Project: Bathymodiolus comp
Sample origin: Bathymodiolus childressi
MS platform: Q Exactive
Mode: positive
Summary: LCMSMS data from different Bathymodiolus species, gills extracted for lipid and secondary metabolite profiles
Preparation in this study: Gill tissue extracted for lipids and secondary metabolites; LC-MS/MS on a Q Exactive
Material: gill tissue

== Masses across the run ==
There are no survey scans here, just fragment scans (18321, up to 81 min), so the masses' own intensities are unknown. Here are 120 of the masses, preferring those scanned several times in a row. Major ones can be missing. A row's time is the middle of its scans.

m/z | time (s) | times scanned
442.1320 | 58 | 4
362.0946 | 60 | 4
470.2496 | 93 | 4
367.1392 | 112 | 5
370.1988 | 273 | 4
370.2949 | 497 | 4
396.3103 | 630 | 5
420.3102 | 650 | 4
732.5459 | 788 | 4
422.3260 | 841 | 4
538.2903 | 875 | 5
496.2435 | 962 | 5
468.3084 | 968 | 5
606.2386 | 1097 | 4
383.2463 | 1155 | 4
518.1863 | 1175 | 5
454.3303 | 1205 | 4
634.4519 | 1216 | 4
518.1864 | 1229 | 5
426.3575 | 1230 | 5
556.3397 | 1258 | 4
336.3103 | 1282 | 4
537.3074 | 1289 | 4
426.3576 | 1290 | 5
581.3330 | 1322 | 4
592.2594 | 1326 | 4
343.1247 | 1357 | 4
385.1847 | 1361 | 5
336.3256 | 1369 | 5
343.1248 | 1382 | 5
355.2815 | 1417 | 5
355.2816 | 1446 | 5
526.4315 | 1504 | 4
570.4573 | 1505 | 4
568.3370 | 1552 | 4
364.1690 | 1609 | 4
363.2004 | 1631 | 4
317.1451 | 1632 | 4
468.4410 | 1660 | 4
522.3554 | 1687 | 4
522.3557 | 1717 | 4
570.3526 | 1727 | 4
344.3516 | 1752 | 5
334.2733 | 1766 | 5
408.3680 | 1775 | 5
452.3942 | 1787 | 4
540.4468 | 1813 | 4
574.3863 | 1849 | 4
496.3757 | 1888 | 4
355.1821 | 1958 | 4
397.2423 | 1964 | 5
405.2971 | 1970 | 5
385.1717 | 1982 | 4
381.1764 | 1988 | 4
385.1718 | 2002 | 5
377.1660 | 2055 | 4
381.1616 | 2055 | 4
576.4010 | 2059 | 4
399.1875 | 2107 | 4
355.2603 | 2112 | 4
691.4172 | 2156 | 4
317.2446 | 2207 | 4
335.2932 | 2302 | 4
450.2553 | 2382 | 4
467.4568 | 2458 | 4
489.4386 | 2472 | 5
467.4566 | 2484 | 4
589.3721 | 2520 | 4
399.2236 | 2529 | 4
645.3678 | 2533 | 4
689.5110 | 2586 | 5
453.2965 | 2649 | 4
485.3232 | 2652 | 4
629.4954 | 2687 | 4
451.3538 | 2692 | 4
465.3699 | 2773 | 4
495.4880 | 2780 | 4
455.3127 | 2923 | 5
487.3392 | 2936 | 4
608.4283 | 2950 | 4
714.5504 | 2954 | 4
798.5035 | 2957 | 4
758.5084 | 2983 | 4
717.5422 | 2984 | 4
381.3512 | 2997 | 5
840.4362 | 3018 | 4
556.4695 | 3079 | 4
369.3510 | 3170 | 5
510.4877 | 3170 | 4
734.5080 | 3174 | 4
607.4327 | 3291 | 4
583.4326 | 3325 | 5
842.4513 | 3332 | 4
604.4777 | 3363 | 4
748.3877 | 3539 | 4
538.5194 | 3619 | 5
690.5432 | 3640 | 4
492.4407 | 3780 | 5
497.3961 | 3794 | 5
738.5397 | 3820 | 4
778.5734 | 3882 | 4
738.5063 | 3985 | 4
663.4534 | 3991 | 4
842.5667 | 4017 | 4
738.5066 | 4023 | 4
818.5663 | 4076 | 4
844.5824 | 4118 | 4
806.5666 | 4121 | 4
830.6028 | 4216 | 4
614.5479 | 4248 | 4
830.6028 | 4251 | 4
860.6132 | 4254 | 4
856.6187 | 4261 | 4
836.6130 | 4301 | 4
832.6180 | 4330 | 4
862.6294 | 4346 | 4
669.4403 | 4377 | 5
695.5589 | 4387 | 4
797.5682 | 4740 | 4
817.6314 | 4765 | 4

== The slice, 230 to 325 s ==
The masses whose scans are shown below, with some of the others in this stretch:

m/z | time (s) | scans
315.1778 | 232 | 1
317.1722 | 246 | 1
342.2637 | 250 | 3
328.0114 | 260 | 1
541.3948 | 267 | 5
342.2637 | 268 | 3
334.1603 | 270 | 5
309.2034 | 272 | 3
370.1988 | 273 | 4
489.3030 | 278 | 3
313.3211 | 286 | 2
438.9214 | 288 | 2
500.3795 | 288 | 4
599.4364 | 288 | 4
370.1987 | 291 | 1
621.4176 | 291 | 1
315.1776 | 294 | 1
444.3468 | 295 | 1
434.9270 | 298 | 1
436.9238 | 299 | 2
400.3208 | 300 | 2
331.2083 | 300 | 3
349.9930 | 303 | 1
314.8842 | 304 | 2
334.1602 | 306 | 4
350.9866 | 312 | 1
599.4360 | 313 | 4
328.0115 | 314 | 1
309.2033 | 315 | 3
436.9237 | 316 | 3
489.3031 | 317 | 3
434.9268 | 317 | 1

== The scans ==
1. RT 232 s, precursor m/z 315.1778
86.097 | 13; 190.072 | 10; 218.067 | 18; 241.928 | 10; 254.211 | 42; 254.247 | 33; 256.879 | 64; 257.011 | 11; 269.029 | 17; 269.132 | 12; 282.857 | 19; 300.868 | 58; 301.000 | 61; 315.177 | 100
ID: Small ions: 86.097 C5H12N+. Formula: undetermined. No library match.

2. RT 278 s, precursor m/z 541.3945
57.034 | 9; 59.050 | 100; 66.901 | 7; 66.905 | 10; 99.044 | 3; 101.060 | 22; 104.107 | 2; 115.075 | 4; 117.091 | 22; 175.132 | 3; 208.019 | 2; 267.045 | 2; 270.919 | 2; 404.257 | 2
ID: [M+H]+ of C27H56O10, probably PPG (9), CC(O)COC(C)COC(C)COC(C)COC(C)COC(C)COC(C)COC(C)COC(C)CO. (p = 0.71). Likely class: Organooxygen compounds.
Assigned peaks: 117.091 C6H13O2+; 101.060 C5H9O2+; 59.050 C3H7O+; 57.034 C3H5O+
Chance of each structure for C27H56O10 [M+H]+: PPG (9), CC(O)COC(C)COC(C)COC(C)COC(C)COC(C)COC(C)COC(C)COC(C)CO (71%); none of these (29%)

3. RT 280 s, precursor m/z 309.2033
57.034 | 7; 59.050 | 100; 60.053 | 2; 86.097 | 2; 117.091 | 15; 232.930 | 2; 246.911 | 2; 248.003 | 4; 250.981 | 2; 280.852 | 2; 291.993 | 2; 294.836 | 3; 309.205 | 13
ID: Tentative composition C16H30NaO4+. The call may need more than this one scan. (p = 0.67).
Assigned peaks: 309.205 C16H30NaO4+ precursor; 117.091 C6H13O2+; 59.050 C3H7O+; 57.034 C3H5O+
Chance of each structure for C16H30O4 [M+Na]+: 2,2,4-Trimethyl-1,3-pentadienol diisobutyrate, CC(C)C(=O)OCC(C)(C)C(OC(=O)C(C)C)C(C)C (43%); (3-butanoyloxy-2,2,4-trimethylpentyl) butanoate, CCCC(=O)OCC(C)(C)C(OC(=O)CCC)C(C)C (4%); 2,4,4-trimethylpentane-1,3-diyl bis(2-methylpropanoate), CC(C)C(=O)OCC(C)C(OC(=O)C(C)C)C(C)(C)C (4%); none of these (49%)

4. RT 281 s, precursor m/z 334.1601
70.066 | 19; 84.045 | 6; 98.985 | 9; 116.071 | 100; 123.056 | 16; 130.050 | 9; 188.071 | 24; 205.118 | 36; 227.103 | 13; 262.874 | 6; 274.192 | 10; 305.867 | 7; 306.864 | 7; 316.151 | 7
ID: Tentative composition C13H24N3O7+. (p = 0.64).
Assigned peaks: 316.151 C13H22N3O6+; 227.103 C10H15N2O4+; 205.118 C8H17N2O4+; 188.071 C11H10NO2+; 130.050 C5H8NO3+; 123.056 C6H7N2O+; 116.071 C5H10NO2+; 84.045 C4H6NO+; 70.066 C4H8N+

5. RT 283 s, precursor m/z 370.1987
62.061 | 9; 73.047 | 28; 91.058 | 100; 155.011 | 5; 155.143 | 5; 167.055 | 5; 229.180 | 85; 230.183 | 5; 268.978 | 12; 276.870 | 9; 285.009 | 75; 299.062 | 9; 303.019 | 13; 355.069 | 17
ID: Lipid: LPE 10:0 (C15H32NO7P, [M+H]+). Branching and the place of the chain on the backbone are not determined.
Assigned peaks: 229.180 C13H25O3+; 155.143 C10H19O+; 155.011 C3H8O5P+; 62.061 C2H8NO+

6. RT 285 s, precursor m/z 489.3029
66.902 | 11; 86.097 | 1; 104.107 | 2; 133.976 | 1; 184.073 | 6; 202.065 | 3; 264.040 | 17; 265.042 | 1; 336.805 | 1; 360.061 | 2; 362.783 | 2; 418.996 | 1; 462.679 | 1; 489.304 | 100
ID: Small ions: 104.107 C5H14NO+, 86.097 C5H12N+. Formula: undetermined. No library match.

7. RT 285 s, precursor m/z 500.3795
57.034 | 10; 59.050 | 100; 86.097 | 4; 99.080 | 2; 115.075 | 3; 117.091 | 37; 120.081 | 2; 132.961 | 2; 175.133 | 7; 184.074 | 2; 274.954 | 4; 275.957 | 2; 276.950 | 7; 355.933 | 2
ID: [M+NH4]+ of C24H50O9, probably PPG (8), CC(O)COC(C)COC(C)COC(C)COC(C)COC(C)COC(C)COC(C)CO. (p = 0.71). Likely class: Organooxygen compounds.
Assigned peaks: 175.133 C9H19O3+; 117.091 C6H13O2+; 59.050 C3H7O+; 57.034 C3H5O+
Chance of each structure for C24H50O9 [M+NH4]+: PPG (8), CC(O)COC(C)COC(C)COC(C)COC(C)COC(C)COC(C)COC(C)CO (71%); CC(O)COC(C)COC(C)COC(C)COCC(C)OCC(C)OCC(C)OCC(C)O (6%); none of these (23%)

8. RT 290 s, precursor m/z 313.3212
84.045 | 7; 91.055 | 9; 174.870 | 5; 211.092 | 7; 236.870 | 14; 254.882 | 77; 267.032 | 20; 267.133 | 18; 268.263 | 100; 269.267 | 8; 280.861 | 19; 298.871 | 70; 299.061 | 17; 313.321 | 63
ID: [M+H]+ of C19H40N2O; a weak lead is N-[3-(dimethylamino)propyl]tetradecanamide, CCCCCCCCCCCCCC(=O)NCCCN(C)C or something close to it. Much of the strong signal is not assigned to this ion.

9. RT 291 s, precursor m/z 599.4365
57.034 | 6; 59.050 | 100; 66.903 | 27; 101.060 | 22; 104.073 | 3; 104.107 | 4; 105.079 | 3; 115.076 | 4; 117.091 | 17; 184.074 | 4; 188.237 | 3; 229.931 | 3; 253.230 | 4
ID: [M+H]+ of C30H62O11; a weak lead is CC(O)COC(C)COC(C)COC(C)COC(C)COCC(C)OCC(C)OCC(C)OCC(C)OCC(C)O or something close to it. (p = 0.52). Likely class: Organooxygen compounds.
Assigned peaks: 117.091 C6H13O2+; 115.076 C6H11O2+; 101.060 C5H9O2+; 59.050 C3H7O+; 57.034 C3H5O+

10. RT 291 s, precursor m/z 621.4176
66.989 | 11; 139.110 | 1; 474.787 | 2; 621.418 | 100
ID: The ion is C30H62NaO11+. Another ion of the same compound would help confirm this.

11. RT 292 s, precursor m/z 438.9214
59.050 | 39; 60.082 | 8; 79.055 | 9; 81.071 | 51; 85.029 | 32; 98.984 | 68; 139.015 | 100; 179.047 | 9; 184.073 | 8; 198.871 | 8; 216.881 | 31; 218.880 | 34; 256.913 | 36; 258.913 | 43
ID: Small ions: 85.029 C4H5O2+, 81.071 C6H9+, 79.055 C6H7+, 60.082 C3H10N+. Formula: undetermined. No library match.

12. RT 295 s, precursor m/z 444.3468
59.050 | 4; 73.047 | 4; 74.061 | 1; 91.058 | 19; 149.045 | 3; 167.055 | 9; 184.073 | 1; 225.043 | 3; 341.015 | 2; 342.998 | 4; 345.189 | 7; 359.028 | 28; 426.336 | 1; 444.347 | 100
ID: Likely siloxane background ion. (p = 0.95)

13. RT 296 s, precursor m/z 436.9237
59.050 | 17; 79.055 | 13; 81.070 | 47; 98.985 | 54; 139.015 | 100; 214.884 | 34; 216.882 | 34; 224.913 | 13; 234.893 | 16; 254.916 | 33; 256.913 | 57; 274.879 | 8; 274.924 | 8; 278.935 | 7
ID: Likely inorganic or metal-containing ion. (p = 0.80)

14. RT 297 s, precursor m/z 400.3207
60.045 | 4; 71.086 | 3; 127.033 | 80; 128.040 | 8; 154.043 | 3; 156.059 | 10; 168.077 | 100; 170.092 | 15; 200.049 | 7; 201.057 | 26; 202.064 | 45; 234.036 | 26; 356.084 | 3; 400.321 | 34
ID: Small ions: 170.092 C7H12N3O2+, 168.077 C7H10N3O2+. Formula: undetermined. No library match.

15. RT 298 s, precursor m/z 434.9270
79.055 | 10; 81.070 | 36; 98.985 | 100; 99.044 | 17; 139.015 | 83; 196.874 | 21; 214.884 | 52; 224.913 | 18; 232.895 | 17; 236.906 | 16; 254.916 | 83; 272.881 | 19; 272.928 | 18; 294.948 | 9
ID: Likely inorganic or metal-containing ion. (p = 0.80)

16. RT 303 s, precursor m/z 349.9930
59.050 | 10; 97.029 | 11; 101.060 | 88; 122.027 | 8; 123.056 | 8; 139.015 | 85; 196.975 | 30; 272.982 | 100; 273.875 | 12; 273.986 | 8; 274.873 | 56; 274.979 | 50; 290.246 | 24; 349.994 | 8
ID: The ion is C9H18Cl3NaO4P+. The selected precursor is its M+1 isotope peak.

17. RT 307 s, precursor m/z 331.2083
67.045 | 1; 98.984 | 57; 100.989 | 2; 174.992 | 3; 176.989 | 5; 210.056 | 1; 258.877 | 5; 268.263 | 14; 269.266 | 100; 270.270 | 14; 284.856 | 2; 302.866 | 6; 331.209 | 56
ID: The ion is C15H32NaO6+. Another ion of the same compound would help confirm this. Much of the strong signal is not assigned to this ion.

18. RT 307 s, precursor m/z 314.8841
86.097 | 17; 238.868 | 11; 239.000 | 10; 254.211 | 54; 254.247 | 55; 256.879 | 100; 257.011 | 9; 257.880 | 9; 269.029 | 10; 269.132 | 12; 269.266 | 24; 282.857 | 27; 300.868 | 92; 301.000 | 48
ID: Likely inorganic or metal-containing ion. (p = 0.80)

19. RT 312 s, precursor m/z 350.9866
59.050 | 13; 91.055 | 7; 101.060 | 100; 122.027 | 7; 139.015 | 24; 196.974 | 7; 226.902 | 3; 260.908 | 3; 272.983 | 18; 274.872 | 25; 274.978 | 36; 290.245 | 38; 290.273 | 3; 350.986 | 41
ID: Small ions: 101.060 C5H9O2+, 91.055 C7H7+, 59.050 C3H7O+. Formula: undetermined. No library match.

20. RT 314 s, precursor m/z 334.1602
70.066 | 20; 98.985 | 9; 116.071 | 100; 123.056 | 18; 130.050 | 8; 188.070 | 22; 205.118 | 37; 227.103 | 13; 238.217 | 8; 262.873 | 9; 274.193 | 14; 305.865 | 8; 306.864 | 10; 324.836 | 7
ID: Tentative composition C13H24N3O7+. (p = 0.64).
Assigned peaks: 227.103 C10H15N2O4+; 205.118 C8H17N2O4+; 188.070 C11H10NO2+; 130.050 C5H8NO3+; 123.056 C6H7N2O+; 116.071 C5H10NO2+; 70.066 C4H8N+

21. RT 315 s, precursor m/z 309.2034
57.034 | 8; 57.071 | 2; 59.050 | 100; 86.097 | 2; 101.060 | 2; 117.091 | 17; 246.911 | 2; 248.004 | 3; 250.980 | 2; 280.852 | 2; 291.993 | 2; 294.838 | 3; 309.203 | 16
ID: Tentative composition C16H30NaO4+. The call may need more than this one scan. (p = 0.66).
Assigned peaks: 309.203 C16H30NaO4+ precursor; 117.091 C6H13O2+; 59.050 C3H7O+; 57.034 C3H5O+

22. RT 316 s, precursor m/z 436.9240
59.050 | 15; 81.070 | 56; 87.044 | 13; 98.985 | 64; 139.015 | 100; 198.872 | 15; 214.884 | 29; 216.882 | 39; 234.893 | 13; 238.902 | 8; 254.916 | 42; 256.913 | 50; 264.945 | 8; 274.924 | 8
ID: Likely inorganic or metal-containing ion. (p = 0.80)

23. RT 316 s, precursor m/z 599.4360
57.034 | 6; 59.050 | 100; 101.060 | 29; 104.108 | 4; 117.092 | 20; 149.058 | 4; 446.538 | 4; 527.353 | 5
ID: [M+H]+ of C30H62O11; a weak lead is CC(O)COC(C)COC(C)COC(C)COC(C)COCC(C)OCC(C)OCC(C)OCC(C)OCC(C)O or something close to it. (p = 0.52). Likely class: Organooxygen compounds.
Assigned peaks: 117.092 C6H13O2+; 101.060 C5H9O2+; 59.050 C3H7O+; 57.034 C3H5O+

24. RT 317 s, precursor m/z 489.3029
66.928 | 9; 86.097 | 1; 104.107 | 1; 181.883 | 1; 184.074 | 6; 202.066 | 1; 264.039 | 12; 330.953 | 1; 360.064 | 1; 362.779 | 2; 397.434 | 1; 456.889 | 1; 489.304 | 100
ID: Small ions: 104.107 C5H14NO+, 86.097 C5H12N+. Formula: undetermined. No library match.

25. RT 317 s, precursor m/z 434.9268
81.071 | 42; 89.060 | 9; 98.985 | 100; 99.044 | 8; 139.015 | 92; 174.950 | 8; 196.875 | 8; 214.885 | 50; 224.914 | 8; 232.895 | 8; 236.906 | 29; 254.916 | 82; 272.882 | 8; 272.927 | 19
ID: Likely inorganic or metal-containing ion. (p = 0.80)

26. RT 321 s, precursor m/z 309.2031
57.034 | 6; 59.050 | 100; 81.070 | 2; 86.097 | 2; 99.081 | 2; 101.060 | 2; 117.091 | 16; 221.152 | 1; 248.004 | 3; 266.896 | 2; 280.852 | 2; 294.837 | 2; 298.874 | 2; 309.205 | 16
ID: Small ions: 117.091 C6H13O2+, 59.050 C3H7O+. Formula: undetermined. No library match.

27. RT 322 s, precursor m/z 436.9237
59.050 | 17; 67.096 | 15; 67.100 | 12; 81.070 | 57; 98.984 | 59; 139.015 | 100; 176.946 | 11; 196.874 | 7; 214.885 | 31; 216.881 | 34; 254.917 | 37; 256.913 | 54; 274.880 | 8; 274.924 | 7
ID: Likely inorganic or metal-containing ion. (p = 0.80)

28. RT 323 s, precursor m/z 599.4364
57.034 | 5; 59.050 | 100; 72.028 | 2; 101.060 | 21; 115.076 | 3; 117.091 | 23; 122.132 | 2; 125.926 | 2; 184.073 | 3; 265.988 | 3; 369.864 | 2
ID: [M+H]+ of C30H62O11; a weak lead is CC(O)COC(C)COC(C)COC(C)COC(C)COCC(C)OCC(C)OCC(C)OCC(C)OCC(C)O or something close to it. (p = 0.52). Likely class: Organooxygen compounds.
Assigned peaks: 117.091 C6H13O2+; 101.060 C5H9O2+; 59.050 C3H7O+; 57.034 C3H5O+

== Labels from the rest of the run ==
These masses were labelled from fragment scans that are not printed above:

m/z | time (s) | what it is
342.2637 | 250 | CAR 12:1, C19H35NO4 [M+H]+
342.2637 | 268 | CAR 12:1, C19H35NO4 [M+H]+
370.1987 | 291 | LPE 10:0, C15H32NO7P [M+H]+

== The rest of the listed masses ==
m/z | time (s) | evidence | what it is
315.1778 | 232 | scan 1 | no label
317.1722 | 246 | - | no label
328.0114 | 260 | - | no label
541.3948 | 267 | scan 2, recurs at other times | likely PPG (9), C27H56O10 [M+H]+, usually a lab contaminant (perhaps background, or a peak's tail)
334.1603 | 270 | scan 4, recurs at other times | tentatively C13H24N3O7+ (perhaps background, or a peak's tail)
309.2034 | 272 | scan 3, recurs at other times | tentatively C16H30NaO4+ (perhaps background, or a peak's tail)
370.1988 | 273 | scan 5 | LPE 10:0, C15H32NO7P [M+H]+
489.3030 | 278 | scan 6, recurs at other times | no label (perhaps background, or a peak's tail)
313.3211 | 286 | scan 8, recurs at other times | tentatively N-[3-(dimethylamino)propyl]tetradecanamide or an isomer, C19H40N2O [M+H]+ (the spectrum may be mixed), usually a lab contaminant (perhaps background, or a peak's tail)
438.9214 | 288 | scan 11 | no label
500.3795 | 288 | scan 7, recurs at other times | likely PPG (8), C24H50O9 [M+NH4]+, usually a lab contaminant (perhaps background, or a peak's tail)
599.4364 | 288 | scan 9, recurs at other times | tentatively CC(O)COC(C)COC(C)COC(C)COC(C)COCC(C)OCC(C)OCC(C)OCC(C)OCC(C)O or an isomer, C30H62O11 [M+H]+, usually a lab contaminant (perhaps background, or a peak's tail)
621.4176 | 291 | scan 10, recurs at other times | probably C30H62NaO11+ (perhaps background, or a peak's tail)
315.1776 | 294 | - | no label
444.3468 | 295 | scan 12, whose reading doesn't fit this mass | no label
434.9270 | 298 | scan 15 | probably an inorganic or metal-containing ion
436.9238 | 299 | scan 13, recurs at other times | probably an inorganic or metal-containing ion (perhaps background, or a peak's tail)
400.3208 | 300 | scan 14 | no label
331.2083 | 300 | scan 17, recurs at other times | probably C15H32NaO6+ (the spectrum may be mixed) (perhaps background, or a peak's tail)
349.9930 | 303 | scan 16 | perhaps an isotope peak of C9H18Cl3NaO4P+
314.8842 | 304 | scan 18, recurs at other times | probably an inorganic or metal-containing ion (perhaps background, or a peak's tail)
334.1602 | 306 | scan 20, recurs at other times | tentatively C13H24N3O7+ (perhaps background, or a peak's tail)
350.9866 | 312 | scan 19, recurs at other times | no label (perhaps background, or a peak's tail)
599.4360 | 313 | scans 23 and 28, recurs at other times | tentatively CC(O)COC(C)COC(C)COC(C)COC(C)COCC(C)OCC(C)OCC(C)OCC(C)OCC(C)O or an isomer, C30H62O11 [M+H]+, usually a lab contaminant (perhaps background, or a peak's tail)
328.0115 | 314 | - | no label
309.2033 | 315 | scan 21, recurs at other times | tentatively C16H30NaO4+ (perhaps background, or a peak's tail)
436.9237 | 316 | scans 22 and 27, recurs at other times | probably an inorganic or metal-containing ion (perhaps background, or a peak's tail)
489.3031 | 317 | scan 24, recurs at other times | no label (perhaps background, or a peak's tail)
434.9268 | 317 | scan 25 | probably an inorganic or metal-containing ion